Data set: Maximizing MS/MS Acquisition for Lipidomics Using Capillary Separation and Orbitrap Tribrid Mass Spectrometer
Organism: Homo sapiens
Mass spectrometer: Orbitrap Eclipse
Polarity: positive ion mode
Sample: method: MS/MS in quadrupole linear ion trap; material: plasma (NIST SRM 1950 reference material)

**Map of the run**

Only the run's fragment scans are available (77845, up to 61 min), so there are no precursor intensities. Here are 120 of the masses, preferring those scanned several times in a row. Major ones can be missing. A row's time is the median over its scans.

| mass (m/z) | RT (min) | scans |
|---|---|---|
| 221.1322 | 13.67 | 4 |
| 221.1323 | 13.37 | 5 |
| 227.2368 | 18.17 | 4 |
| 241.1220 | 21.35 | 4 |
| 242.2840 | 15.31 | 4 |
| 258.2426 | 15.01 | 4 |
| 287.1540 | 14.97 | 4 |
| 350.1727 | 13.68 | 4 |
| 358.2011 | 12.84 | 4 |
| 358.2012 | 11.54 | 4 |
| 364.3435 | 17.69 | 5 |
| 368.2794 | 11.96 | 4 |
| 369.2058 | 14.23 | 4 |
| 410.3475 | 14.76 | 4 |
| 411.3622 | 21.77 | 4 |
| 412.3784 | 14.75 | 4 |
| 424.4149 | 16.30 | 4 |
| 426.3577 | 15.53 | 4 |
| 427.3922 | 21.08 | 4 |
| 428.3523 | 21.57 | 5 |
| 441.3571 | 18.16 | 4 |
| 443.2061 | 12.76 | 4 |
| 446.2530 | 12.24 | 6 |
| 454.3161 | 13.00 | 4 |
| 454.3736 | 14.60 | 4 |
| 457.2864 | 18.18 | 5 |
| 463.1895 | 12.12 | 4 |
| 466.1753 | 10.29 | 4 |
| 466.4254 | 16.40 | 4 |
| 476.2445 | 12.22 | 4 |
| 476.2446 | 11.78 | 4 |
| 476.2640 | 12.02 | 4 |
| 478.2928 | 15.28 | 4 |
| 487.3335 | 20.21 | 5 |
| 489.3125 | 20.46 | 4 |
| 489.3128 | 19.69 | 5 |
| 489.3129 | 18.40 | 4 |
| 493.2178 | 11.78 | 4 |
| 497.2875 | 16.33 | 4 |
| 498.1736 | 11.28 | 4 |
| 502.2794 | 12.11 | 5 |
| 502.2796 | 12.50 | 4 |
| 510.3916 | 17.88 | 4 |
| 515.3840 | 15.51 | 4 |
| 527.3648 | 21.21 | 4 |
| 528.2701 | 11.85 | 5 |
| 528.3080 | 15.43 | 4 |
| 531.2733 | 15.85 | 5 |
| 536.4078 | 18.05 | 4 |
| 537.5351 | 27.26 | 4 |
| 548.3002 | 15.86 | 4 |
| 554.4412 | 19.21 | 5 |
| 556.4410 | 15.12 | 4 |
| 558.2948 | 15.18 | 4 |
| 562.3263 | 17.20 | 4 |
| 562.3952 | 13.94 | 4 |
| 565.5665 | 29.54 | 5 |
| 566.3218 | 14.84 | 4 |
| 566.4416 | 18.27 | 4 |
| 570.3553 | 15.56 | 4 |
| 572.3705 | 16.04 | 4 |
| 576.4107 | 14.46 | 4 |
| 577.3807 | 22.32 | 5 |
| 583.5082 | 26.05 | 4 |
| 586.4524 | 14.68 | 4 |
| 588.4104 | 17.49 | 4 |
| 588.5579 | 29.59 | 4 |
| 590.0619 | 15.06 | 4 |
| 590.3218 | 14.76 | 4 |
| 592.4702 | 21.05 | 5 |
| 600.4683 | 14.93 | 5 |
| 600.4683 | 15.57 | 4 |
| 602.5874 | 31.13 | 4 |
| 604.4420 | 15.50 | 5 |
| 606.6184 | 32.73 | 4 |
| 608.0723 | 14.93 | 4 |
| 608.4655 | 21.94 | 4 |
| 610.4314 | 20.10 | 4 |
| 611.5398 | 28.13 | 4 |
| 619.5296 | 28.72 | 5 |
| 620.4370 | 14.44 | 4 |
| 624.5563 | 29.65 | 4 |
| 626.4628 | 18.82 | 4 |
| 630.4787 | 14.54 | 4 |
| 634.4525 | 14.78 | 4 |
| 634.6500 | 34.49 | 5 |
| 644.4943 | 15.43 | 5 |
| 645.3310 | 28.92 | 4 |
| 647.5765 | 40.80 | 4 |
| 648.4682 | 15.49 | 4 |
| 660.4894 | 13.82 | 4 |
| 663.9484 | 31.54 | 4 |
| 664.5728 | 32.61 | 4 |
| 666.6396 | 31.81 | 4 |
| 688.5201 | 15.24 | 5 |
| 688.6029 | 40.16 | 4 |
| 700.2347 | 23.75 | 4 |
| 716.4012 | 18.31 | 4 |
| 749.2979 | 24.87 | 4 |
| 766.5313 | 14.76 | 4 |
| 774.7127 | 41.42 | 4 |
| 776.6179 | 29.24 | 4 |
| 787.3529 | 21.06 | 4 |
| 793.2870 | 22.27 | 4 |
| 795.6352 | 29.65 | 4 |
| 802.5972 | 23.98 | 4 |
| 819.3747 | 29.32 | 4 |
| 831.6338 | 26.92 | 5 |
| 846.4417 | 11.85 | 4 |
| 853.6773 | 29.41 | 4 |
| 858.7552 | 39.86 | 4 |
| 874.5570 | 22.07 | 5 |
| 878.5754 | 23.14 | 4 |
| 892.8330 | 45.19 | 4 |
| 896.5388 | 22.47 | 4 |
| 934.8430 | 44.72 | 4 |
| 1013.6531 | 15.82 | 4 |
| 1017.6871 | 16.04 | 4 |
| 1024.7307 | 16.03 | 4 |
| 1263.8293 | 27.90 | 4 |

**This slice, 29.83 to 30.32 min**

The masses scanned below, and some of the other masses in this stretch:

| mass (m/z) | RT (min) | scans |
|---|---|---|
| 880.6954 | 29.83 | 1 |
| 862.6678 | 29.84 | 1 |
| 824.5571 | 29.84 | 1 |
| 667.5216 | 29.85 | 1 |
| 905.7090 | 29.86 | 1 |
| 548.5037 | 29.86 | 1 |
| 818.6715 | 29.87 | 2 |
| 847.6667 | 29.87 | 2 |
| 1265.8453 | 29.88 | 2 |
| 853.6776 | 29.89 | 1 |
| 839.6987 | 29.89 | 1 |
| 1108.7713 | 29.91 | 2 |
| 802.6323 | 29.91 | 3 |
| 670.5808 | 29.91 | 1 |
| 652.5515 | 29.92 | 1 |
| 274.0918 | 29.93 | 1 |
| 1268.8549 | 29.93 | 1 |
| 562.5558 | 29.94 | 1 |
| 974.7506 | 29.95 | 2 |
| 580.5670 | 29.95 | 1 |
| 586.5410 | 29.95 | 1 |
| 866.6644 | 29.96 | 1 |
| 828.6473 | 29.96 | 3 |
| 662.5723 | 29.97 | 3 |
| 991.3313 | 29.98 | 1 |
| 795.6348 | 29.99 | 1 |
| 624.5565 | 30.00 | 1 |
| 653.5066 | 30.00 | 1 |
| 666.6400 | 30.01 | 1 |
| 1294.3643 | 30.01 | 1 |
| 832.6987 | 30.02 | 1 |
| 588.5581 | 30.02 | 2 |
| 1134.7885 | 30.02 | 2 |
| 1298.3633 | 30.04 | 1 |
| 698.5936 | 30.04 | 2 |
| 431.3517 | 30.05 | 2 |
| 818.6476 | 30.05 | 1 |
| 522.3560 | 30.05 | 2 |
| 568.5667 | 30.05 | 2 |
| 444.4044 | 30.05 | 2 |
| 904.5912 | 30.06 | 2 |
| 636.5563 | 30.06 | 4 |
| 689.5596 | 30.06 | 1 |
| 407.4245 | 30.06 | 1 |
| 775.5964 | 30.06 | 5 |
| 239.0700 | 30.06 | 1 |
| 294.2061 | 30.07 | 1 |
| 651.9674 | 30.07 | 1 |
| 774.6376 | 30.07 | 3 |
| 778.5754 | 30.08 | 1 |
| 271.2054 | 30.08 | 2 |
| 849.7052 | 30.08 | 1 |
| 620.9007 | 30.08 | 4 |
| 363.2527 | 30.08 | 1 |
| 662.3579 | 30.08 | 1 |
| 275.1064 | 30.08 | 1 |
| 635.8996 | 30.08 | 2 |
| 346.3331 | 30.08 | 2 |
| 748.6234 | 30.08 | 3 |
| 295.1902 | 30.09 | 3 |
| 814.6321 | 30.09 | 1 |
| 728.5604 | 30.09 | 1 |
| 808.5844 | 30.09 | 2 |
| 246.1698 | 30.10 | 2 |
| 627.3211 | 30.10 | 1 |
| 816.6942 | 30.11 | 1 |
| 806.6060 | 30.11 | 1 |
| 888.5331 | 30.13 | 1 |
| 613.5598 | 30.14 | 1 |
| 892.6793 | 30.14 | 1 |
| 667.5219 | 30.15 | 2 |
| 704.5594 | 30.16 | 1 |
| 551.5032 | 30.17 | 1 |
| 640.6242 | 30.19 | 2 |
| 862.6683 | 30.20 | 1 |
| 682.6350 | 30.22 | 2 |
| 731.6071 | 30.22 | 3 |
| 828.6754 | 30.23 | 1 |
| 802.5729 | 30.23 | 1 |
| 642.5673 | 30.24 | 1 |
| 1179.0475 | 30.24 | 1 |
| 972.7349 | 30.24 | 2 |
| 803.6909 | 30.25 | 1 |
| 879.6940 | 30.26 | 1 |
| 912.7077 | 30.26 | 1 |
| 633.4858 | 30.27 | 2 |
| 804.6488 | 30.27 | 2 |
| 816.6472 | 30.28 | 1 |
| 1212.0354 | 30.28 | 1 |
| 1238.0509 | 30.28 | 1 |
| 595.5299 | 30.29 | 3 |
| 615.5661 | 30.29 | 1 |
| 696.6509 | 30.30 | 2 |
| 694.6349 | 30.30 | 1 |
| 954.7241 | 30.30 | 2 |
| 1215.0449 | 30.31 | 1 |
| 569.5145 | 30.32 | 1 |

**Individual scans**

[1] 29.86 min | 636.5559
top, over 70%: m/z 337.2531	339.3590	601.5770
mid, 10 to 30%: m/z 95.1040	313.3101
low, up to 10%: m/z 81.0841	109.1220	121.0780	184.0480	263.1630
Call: Ion formula probably C39H74NO5+.

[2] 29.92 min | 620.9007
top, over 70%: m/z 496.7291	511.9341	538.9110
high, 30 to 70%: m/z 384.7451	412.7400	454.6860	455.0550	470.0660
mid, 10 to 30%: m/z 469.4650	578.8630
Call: Likely inorganic or metal-containing ion. Confidence 0.65.

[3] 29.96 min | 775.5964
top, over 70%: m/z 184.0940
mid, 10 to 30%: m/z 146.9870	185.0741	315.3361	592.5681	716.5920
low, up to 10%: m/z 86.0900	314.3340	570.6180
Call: The ion is C42H84N2O8P+.

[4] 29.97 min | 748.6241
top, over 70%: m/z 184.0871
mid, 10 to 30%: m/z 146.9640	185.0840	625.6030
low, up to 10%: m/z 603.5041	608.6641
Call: Ion formula probably C42H87NO7P+. A better scan would help confirm this. Confidence 0.67.
Assigned peaks:
  m/z 184.0871 C13H12O+•

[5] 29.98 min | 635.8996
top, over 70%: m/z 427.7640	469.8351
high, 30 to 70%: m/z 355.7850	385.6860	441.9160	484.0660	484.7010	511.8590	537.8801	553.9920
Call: Likely inorganic or metal-containing ion. Confidence 0.65.

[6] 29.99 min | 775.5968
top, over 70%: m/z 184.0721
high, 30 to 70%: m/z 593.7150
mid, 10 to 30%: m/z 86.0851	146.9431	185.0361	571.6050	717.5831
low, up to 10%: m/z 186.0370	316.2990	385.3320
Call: Ion C42H84N2O8P+, likely [M+H]+ of C42H83N2O8P; structure open. Confidence 0.72. Likely class: Glycerophospholipids.
Assigned peaks:
  m/z 184.0721 C5H15NO4P+
  m/z 185.0361 C8H10O3P+
  m/z 316.2990 C22H38N+

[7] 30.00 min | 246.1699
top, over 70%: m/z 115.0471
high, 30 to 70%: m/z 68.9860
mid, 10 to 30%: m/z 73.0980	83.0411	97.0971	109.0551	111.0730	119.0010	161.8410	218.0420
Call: Ion formula probably C12H24NO4+. Much of the strong signal is not assigned to this ion.

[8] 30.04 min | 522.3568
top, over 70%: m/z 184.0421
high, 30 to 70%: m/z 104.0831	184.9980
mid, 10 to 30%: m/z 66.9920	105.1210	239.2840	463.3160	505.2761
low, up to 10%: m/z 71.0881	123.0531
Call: The ion is C26H53NO7P+. A better scan would help confirm this.

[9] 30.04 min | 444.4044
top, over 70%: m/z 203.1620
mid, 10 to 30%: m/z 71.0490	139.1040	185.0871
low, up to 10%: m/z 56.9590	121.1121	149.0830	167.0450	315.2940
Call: Ion formula probably C26H54NO4+. A better scan would help confirm this. Much of the strong signal is not assigned to this ion.

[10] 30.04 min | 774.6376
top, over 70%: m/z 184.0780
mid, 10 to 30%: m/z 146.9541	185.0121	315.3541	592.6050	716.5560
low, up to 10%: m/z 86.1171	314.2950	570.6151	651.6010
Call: The ion is C44H89NO7P+. Much of the strong signal is not assigned to this ion.

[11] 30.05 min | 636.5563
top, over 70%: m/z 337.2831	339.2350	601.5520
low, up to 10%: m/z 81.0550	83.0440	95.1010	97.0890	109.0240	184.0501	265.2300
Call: Ion formula probably C39H74NO5+. A better scan would help confirm this. Much of the strong signal is not assigned to this ion.

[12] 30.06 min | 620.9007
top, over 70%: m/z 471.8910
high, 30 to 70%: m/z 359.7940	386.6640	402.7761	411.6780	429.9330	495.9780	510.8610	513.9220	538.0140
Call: Likely inorganic or metal-containing ion. Confidence 0.65.

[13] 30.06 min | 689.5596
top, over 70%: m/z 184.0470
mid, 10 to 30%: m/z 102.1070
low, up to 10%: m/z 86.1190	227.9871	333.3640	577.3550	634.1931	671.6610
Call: Ion formula probably C38H78N2O6P+.

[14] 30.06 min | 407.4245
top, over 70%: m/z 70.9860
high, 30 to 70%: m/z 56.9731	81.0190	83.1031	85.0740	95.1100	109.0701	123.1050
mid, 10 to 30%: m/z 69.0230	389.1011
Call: No annotation.

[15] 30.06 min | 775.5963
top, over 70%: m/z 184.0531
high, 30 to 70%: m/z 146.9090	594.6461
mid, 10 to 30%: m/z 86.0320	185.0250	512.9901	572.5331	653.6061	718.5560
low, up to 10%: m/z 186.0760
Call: Ion formula probably C42H84N2O8P+.

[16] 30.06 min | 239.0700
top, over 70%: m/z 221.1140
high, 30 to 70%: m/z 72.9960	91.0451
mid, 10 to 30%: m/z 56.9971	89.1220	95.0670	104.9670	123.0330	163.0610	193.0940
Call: No annotation.

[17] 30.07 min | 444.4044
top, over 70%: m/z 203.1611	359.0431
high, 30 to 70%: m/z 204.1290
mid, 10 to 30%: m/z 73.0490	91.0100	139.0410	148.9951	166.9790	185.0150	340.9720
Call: Ion formula probably C26H54NO4+. Much of the strong signal is not assigned to this ion.

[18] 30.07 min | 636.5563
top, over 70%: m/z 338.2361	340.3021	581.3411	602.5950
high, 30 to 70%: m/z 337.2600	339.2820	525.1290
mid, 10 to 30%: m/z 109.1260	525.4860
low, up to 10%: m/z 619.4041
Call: Ion formula probably C39H74NO5+. Much of the strong signal is not assigned to this ion.

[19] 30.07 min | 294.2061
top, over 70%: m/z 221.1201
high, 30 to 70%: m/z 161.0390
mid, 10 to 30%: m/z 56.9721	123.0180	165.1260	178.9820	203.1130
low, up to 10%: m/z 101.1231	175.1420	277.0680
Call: Ion formula probably C17H28NO3+. Much of the strong signal is not assigned to this ion.

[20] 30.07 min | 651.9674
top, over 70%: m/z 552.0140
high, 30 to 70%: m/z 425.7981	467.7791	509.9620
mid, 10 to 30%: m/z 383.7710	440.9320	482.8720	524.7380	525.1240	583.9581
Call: Likely inorganic or metal-containing ion. Confidence 0.65.

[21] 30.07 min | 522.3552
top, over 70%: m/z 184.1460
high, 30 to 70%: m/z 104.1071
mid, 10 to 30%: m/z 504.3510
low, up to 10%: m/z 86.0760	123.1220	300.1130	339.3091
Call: The ion is C26H53NO7P+. Confidence 0.96. Likely class: Glycerophospholipids.
Assigned peaks:
  m/z 104.1071 C5H14NO+

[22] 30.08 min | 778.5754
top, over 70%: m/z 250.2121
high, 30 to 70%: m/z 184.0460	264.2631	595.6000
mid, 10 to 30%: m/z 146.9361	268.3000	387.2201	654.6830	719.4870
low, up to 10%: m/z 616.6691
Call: Ion formula probably C45H81NO7P+. A better scan would help confirm this. Much of the strong signal is not assigned to this ion.

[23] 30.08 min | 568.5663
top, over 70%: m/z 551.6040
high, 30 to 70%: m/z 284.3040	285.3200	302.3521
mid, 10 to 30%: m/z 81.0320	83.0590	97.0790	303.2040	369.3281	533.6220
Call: Ion formula probably C36H74NO3+. Much of the strong signal is not assigned to this ion.

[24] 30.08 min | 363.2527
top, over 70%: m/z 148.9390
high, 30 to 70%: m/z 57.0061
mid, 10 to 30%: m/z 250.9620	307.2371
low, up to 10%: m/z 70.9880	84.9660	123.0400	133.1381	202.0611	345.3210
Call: The ion is C22H35O4+. A better scan would help confirm this. Much of the strong signal is not assigned to this ion.

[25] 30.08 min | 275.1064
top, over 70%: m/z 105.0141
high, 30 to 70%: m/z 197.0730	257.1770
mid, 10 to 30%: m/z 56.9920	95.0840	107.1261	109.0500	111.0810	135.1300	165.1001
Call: No confident match or formula.

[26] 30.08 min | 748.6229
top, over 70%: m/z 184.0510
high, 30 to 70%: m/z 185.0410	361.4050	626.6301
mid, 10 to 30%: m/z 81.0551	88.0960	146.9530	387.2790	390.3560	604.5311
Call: Tentatively the lipid PC O-34:0 (C42H86NO7P, [M+H]+).

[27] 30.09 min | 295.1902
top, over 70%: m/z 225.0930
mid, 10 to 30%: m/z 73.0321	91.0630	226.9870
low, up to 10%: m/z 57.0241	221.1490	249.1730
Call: Likely siloxane background ion. A better scan would help confirm this. Confidence 0.93.

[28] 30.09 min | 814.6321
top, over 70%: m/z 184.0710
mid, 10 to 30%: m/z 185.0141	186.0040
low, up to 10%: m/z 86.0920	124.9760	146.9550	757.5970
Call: The ion is C46H89NO8P+.

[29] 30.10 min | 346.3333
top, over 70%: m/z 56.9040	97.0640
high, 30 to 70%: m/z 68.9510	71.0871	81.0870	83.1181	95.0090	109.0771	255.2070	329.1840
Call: No confident match or formula.

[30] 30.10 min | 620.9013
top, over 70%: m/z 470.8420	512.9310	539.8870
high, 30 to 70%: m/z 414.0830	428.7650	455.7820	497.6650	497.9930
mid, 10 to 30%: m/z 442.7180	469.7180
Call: Likely inorganic or metal-containing ion. Confidence 0.65.

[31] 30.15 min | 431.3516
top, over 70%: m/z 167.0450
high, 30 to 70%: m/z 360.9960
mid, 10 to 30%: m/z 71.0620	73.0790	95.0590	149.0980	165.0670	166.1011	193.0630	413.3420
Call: Ion formula probably C28H47O3+. Much of the strong signal is not assigned to this ion.

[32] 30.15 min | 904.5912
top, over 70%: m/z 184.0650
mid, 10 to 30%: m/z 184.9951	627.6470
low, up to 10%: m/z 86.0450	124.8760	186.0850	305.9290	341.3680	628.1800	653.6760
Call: Tentatively the lipid PI 38:4 (C47H83O13P, [M+NH4]+). Confidence 0.57.

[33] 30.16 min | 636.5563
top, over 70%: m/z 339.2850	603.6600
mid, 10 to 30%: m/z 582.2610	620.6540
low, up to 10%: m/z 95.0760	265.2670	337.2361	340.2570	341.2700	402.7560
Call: Ion formula probably C39H74NO5+. Much of the strong signal is not assigned to this ion.

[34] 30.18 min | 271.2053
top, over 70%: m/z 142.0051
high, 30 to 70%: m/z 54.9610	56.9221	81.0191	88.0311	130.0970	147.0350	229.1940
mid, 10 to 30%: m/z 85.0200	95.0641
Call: Neutral losses: C2H2O to 229.1940.

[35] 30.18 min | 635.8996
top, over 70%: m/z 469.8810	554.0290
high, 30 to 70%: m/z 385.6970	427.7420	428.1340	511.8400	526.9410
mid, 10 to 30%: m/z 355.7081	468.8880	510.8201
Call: Likely inorganic or metal-containing ion. Confidence 0.65.

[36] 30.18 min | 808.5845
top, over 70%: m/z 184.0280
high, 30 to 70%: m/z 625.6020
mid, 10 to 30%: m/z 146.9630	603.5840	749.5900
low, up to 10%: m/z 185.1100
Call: Ion formula probably C46H83NO8P+. Confidence 0.69.
Assigned peaks:
  m/z 184.0280 C8H9O3P+•

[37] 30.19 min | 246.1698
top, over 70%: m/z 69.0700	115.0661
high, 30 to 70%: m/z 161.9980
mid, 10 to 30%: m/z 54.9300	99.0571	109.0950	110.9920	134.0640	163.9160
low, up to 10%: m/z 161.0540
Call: Ion formula probably C12H24NO4+. Much of the strong signal is not assigned to this ion.

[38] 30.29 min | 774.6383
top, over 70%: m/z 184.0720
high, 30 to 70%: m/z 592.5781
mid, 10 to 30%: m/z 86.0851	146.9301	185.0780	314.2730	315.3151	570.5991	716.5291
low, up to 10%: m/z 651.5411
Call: [M+H]+ of PC O-36:1, C44H88NO7P (rule-based lipid annotation).
Assigned peaks:
  m/z 184.0720 C5H15NO4P+
  m/z 592.5781 C42H74N+

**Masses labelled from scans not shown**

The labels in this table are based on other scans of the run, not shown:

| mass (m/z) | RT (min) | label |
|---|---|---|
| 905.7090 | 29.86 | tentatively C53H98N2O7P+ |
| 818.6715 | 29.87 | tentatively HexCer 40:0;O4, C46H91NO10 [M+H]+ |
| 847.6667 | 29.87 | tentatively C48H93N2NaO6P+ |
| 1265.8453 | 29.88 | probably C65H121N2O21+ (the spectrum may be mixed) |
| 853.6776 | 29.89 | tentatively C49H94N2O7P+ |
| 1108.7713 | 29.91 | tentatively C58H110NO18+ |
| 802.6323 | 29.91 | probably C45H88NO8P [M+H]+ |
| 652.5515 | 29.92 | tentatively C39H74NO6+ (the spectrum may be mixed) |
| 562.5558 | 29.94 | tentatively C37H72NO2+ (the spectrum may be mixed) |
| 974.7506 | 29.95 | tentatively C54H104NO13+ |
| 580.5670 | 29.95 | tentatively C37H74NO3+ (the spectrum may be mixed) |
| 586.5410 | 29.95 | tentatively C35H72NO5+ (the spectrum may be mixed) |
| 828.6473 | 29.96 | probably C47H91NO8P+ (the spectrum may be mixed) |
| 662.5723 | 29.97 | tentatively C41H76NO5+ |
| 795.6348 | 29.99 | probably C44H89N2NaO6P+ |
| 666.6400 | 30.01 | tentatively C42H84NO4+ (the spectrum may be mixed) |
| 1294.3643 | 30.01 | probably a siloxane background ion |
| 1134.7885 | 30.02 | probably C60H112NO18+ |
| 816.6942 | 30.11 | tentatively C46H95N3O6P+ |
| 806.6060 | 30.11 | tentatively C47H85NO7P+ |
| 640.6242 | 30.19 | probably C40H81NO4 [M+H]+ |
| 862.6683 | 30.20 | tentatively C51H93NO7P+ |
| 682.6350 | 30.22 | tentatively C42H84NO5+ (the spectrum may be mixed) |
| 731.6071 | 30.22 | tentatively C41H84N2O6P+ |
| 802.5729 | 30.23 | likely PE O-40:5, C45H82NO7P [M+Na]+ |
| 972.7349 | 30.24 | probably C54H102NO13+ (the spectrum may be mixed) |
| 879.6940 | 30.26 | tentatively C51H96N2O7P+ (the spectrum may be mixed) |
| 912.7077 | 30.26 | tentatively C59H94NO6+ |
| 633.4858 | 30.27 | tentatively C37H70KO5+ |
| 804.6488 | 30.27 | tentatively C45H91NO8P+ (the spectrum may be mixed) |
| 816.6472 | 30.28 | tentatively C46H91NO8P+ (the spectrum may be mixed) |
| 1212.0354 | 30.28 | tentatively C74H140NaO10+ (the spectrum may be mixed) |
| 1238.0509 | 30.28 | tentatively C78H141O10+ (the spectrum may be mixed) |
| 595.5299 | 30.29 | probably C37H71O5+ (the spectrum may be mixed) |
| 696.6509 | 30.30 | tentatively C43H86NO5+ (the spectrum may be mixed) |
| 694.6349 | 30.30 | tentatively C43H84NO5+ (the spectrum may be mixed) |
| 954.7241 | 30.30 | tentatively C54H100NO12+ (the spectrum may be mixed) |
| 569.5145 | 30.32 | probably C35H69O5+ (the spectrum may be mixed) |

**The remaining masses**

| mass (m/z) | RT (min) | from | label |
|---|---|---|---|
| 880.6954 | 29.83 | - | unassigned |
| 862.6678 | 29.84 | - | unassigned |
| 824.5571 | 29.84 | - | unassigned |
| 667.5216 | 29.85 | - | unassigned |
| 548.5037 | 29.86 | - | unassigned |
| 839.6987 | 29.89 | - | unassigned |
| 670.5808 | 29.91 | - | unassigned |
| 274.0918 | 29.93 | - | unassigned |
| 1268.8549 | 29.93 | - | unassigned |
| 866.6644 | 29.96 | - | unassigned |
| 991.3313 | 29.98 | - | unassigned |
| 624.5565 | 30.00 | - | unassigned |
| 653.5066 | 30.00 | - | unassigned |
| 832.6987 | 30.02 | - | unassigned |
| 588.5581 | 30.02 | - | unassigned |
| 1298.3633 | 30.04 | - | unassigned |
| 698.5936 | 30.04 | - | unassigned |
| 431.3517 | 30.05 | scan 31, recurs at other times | tentatively C28H47O3+ (the spectrum may be mixed) (perhaps background, or a peak's tail) |
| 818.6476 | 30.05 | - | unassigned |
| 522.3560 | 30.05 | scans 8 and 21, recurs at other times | probably C26H53NO7P+ (perhaps background, or a peak's tail) |
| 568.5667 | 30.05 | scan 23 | tentatively C36H74NO3+ (the spectrum may be mixed) |
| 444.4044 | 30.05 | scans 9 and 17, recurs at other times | tentatively C26H54NO4+ (the spectrum may be mixed) (perhaps background, or a peak's tail) |
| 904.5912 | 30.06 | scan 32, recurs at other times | tentatively PI 38:4, C47H83O13P [M+NH4]+ (perhaps background, or a peak's tail) |
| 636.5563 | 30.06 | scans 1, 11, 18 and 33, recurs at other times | tentatively C39H74NO5+ (perhaps background, or a peak's tail) |
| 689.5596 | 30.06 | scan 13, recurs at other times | tentatively C38H78N2O6P+ (perhaps background, or a peak's tail) |
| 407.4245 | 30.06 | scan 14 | unassigned |
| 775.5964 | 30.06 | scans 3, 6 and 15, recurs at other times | probably C42H83N2O8P [M+H]+ (perhaps background, or a peak's tail) |
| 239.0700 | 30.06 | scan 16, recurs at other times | unassigned (perhaps background, or a peak's tail) |
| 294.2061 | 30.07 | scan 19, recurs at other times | tentatively C17H28NO3+ (the spectrum may be mixed) (perhaps background, or a peak's tail) |
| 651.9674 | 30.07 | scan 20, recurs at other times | probably an inorganic or metal-containing ion (perhaps background, or a peak's tail) |
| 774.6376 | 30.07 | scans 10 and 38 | PC O-36:1, C44H88NO7P [M+H]+ |
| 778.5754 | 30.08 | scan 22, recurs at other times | tentatively C45H81NO7P+ (the spectrum may be mixed) (perhaps background, or a peak's tail) |
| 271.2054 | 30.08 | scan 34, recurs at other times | unassigned (perhaps background, or a peak's tail) |
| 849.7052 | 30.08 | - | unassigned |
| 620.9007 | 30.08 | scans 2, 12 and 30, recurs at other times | probably an inorganic or metal-containing ion (perhaps background, or a peak's tail) |
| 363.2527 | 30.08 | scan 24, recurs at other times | probably C22H35O4+ (the spectrum may be mixed) (perhaps background, or a peak's tail) |
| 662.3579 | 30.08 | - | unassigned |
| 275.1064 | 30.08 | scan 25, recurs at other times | unassigned (perhaps background, or a peak's tail) |
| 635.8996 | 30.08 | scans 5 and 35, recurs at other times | probably an inorganic or metal-containing ion (perhaps background, or a peak's tail) |
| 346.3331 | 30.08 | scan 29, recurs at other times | unassigned (perhaps background, or a peak's tail) |
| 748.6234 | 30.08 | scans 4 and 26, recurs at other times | tentatively PC O-34:0, C42H86NO7P [M+H]+ (perhaps background, or a peak's tail) |
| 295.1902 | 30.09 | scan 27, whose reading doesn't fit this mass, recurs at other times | unassigned (perhaps background, or a peak's tail) |
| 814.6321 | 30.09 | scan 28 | probably C46H89NO8P+ |
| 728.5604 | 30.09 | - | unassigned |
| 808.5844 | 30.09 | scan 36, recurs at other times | tentatively C46H83NO8P+ (perhaps background, or a peak's tail) |
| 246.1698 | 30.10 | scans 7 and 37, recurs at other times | tentatively C12H24NO4+ (the spectrum may be mixed) (perhaps background, or a peak's tail) |
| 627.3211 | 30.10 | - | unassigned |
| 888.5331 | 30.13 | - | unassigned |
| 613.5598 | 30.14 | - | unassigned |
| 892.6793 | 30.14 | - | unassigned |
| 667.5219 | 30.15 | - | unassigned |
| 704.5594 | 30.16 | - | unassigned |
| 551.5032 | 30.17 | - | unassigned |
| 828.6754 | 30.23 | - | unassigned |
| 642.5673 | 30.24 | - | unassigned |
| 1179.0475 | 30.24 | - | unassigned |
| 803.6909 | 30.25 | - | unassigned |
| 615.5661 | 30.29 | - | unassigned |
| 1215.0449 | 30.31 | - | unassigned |